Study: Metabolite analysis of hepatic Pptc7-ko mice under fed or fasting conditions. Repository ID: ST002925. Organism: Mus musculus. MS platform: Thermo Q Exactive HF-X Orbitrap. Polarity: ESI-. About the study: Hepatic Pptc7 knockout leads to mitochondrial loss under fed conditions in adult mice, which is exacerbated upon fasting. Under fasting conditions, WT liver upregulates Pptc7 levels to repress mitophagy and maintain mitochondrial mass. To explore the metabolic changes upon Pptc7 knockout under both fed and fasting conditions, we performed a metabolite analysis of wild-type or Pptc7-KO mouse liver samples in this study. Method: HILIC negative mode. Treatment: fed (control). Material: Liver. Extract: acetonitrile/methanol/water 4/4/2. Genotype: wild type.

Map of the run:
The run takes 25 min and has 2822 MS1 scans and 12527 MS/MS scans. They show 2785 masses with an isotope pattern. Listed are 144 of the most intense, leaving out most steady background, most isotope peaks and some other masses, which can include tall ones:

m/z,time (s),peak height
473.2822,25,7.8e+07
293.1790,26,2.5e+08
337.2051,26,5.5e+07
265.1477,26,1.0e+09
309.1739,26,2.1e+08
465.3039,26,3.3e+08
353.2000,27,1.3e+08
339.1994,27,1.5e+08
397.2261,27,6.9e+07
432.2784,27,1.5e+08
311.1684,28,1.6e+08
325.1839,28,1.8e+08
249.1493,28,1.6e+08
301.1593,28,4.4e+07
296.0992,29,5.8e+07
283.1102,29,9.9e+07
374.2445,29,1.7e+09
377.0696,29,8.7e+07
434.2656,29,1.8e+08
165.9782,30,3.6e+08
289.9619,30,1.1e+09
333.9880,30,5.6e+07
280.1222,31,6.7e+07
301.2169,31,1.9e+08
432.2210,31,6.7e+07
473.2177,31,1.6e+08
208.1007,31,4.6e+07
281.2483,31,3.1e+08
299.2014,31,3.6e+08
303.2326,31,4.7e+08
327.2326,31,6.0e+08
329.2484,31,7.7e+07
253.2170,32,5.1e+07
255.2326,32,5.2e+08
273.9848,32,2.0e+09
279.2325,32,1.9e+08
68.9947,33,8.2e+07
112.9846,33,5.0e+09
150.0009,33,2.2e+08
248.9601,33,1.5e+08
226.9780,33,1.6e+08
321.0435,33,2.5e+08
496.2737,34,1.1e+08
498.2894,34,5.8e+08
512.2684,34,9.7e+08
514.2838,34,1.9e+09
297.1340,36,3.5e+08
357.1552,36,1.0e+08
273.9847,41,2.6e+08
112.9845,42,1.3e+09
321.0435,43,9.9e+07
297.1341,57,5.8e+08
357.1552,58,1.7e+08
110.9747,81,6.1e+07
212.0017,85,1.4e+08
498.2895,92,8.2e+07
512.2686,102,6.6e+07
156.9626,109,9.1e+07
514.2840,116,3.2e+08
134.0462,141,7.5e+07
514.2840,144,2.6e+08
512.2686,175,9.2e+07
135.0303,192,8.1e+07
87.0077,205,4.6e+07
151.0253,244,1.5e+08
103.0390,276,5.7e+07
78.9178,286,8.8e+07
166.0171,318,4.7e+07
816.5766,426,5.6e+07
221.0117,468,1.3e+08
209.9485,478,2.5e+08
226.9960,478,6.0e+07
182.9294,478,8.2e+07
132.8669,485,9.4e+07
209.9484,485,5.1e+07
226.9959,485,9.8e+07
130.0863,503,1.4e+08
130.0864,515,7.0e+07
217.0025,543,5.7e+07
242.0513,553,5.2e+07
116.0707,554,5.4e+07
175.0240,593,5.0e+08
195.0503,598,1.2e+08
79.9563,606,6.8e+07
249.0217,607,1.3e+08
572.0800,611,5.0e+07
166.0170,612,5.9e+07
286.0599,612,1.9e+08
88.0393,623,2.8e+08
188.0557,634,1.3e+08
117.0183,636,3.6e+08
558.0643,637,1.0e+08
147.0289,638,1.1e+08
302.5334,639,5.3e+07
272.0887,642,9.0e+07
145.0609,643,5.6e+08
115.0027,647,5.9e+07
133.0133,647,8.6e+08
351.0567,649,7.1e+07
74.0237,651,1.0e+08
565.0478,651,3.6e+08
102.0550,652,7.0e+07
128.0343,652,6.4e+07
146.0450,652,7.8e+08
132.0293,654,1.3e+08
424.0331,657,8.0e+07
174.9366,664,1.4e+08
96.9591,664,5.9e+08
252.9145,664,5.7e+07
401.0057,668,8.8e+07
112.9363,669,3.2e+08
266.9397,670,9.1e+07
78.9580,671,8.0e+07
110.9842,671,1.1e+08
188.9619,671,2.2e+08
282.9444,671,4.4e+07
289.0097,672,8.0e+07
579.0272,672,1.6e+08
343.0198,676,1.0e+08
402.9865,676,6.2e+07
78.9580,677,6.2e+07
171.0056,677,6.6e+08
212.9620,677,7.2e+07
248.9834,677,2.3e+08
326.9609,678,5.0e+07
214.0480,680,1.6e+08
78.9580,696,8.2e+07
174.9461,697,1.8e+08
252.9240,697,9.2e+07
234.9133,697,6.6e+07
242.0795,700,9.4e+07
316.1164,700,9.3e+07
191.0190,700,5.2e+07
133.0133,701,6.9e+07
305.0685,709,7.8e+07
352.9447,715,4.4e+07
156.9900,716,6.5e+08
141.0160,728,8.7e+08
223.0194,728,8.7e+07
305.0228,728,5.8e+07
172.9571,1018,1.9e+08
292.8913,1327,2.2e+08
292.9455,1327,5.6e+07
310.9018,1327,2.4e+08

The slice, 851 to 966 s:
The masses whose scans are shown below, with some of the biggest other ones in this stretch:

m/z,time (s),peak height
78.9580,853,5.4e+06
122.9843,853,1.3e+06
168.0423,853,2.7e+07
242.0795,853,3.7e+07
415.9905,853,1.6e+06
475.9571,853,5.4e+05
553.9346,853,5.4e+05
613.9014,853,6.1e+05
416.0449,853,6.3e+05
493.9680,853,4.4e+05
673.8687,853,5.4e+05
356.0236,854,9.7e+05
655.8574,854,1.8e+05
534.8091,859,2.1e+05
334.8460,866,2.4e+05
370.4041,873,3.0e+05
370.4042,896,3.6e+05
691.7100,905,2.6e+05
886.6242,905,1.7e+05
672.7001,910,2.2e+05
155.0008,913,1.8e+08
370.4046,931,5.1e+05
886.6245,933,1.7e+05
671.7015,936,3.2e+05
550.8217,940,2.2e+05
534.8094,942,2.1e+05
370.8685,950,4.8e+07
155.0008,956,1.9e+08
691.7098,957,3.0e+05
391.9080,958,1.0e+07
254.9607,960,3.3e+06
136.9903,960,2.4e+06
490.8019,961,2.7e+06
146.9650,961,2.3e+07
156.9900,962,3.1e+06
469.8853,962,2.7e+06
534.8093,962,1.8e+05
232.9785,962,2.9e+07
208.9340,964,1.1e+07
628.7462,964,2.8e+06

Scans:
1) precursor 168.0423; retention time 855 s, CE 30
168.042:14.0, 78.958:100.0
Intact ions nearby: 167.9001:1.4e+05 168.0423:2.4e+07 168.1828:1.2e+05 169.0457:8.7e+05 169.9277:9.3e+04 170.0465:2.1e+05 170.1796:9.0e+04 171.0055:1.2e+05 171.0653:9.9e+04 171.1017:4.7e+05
Likely formula C4H12NO4P ([M-H]-, ion C4H11NO4P-).
Annotated peaks: 168.042 = C4H11NO4P- (precursor) | 78.958 = O3P- (loss of C4H11NO)
Candidates for C4H12NO4P [M-H]-, with the chance of each: Demanyl phosphate, CN(C)CCOP(=O)(O)O (41%) | (2-amino-2-methylpropyl) dihydrogen phosphate, CC(C)(N)COP(=O)(O)O (4%) | something else (55%)

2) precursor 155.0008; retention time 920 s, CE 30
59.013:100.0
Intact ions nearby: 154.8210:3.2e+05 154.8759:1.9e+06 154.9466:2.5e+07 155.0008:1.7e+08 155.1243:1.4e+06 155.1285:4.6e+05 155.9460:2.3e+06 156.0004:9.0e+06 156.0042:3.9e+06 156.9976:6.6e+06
Tentative composition C3H7O5S-. Another ion of the same compound would help confirm this.
Annotated peaks: 59.013 = C2H3O2- (loss of CH4O3S)

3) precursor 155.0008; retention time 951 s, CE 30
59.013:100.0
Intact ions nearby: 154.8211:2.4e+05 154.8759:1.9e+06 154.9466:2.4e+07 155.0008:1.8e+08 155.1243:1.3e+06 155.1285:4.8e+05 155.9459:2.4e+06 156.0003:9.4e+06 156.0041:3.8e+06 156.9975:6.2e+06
Tentative composition C3H7O5S-. Another ion of the same compound would help confirm this.
Annotated peaks: 59.013 = C2H3O2- (loss of CH4O3S)

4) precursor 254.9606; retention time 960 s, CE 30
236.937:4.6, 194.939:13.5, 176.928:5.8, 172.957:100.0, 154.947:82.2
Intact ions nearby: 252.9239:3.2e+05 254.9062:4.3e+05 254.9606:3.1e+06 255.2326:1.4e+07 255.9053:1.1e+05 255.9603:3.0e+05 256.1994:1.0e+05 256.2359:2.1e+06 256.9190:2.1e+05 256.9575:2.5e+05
Reads as inorganic or metal-containing ion. The spectrum may be mixed.

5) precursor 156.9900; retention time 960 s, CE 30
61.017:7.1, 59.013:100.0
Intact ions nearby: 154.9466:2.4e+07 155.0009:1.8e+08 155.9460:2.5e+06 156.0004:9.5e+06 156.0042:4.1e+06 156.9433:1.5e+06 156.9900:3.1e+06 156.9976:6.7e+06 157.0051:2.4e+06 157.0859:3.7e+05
Neutral losses: H3PO4 to 59.013. The spectrum may be mixed.

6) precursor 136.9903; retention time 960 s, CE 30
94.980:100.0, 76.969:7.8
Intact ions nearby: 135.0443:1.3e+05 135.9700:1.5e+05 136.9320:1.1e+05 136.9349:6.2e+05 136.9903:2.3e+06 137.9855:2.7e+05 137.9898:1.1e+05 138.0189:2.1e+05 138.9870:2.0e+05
Tentative composition C3H5O4S-. This scan alone may not settle the call.
Annotated peaks: 94.980 = CH3O3S- (loss of C2H2O) | 76.969 = CHO2S- (loss of C2H4O2)

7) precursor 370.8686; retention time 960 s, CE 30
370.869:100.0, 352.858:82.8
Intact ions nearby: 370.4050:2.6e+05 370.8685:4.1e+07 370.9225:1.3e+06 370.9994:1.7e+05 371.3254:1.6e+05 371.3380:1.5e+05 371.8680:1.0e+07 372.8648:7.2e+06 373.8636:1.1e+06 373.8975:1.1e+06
Reads as inorganic or metal-containing ion. This scan alone may not settle the call.

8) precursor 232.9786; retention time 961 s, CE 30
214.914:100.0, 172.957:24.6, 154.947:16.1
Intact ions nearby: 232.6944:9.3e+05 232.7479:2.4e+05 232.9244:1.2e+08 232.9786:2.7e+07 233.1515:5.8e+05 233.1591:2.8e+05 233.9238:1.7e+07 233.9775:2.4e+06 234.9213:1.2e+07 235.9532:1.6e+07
Reads as inorganic or metal-containing ion. The spectrum may be mixed.

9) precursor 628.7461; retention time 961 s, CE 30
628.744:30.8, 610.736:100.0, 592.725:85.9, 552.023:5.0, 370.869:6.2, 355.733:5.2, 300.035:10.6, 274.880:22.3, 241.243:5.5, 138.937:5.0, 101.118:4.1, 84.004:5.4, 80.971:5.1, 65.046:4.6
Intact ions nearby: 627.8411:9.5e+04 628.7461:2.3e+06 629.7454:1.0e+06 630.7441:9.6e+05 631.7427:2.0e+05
Reads as inorganic or metal-containing ion.

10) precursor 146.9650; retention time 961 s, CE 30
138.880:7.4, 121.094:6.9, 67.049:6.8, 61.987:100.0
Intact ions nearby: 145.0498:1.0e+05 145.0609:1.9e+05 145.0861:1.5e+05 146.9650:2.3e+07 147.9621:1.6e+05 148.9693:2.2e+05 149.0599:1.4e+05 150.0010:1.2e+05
Reads as inorganic or metal-containing ion.

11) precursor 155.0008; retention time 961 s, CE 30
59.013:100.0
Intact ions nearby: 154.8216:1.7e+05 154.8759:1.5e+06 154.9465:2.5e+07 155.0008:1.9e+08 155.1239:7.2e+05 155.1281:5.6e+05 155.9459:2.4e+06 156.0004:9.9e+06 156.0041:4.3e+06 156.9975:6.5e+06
Tentative composition C3H7O5S-. Another ion of the same compound would help confirm this.
Annotated peaks: 59.013 = C2H3O2- (loss of CH4O3S)

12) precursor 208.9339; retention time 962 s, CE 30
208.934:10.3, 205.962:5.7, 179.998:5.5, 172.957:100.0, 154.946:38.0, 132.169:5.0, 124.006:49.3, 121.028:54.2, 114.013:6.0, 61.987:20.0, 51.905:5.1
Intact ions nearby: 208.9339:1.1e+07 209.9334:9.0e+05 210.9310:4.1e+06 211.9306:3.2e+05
Reads as metal adduct ion.

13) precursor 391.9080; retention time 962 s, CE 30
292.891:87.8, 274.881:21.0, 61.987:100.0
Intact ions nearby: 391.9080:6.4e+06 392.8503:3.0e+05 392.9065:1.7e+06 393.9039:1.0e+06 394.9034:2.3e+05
Reads as inorganic or metal-containing ion.

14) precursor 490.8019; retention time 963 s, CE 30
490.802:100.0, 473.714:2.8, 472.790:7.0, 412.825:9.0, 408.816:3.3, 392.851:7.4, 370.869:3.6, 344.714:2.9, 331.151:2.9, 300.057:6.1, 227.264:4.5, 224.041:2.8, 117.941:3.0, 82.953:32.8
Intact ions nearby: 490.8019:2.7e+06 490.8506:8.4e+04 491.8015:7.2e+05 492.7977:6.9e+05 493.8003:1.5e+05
Reads as inorganic or metal-containing ion.

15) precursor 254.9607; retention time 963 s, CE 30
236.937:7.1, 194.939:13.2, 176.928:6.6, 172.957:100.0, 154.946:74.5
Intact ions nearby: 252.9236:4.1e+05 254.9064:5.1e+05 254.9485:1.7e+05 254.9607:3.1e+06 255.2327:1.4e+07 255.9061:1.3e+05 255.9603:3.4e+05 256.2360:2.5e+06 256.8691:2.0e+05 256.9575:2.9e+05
Reads as inorganic or metal-containing ion. The spectrum may be mixed.

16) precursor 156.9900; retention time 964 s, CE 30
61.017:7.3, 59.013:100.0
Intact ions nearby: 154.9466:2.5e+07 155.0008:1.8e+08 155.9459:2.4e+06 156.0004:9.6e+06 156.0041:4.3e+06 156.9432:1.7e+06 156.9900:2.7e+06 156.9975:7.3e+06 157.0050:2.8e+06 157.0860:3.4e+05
Neutral losses: H3PO4 to 59.013. The spectrum may be mixed.

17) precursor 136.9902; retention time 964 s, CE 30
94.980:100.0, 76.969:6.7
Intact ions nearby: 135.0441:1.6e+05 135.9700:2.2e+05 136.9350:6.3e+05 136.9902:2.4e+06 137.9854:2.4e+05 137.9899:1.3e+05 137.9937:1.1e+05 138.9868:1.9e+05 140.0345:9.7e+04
Tentative composition C3H5O4S-.
Annotated peaks: 94.980 = CH3O3S- (loss of C2H2O) | 76.969 = CHO2S- (loss of C2H4O2)

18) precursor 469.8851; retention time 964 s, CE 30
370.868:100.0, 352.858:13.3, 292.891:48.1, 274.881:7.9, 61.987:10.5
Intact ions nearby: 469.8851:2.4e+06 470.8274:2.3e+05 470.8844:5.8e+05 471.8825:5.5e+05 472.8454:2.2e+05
Reads as inorganic or metal-containing ion.

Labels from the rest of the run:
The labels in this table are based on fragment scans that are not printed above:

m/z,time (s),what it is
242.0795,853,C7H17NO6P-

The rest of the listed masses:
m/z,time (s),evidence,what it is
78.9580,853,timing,probably an in-source fragment of the molecule that gives 168.0423 (C4H12NO4P)
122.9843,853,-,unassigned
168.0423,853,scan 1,probably C4H12NO4P [M-H]-
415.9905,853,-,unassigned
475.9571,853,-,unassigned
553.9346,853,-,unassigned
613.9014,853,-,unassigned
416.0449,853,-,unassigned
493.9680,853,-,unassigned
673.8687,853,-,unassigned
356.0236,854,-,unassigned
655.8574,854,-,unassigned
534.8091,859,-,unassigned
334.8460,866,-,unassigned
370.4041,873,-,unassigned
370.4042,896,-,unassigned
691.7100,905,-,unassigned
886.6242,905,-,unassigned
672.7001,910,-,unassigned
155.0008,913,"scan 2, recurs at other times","tentatively C3H7O5S- (perhaps background, or a peak's tail)"
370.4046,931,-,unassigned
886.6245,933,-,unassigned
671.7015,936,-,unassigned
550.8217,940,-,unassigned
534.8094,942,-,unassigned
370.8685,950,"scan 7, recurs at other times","probably an inorganic or metal-containing ion (perhaps background, or a peak's tail)"
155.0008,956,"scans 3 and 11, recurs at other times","tentatively C3H7O5S- (perhaps background, or a peak's tail)"
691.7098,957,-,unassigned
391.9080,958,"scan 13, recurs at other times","probably an inorganic or metal-containing ion (perhaps background, or a peak's tail)"
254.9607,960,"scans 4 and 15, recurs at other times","probably an inorganic or metal-containing ion (perhaps background, or a peak's tail)"
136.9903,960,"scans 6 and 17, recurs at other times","tentatively C3H5O4S- (perhaps background, or a peak's tail)"
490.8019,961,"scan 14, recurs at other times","probably an inorganic or metal-containing ion (perhaps background, or a peak's tail)"
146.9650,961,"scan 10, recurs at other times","probably an inorganic or metal-containing ion (perhaps background, or a peak's tail)"
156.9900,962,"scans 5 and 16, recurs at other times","unassigned (perhaps background, or a peak's tail)"
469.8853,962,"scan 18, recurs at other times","probably an inorganic or metal-containing ion (perhaps background, or a peak's tail)"
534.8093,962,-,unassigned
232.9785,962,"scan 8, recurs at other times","probably an inorganic or metal-containing ion (perhaps background, or a peak's tail)"
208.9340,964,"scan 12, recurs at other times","probably a metal adduct ion (perhaps background, or a peak's tail)"
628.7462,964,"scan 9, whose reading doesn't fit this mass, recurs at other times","unassigned (perhaps background, or a peak's tail)"

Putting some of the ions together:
- At 853 s, 2 masses probably come from one molecule, C4H12NO4P: 168.0423 [M-H]- and 78.9580 fragment.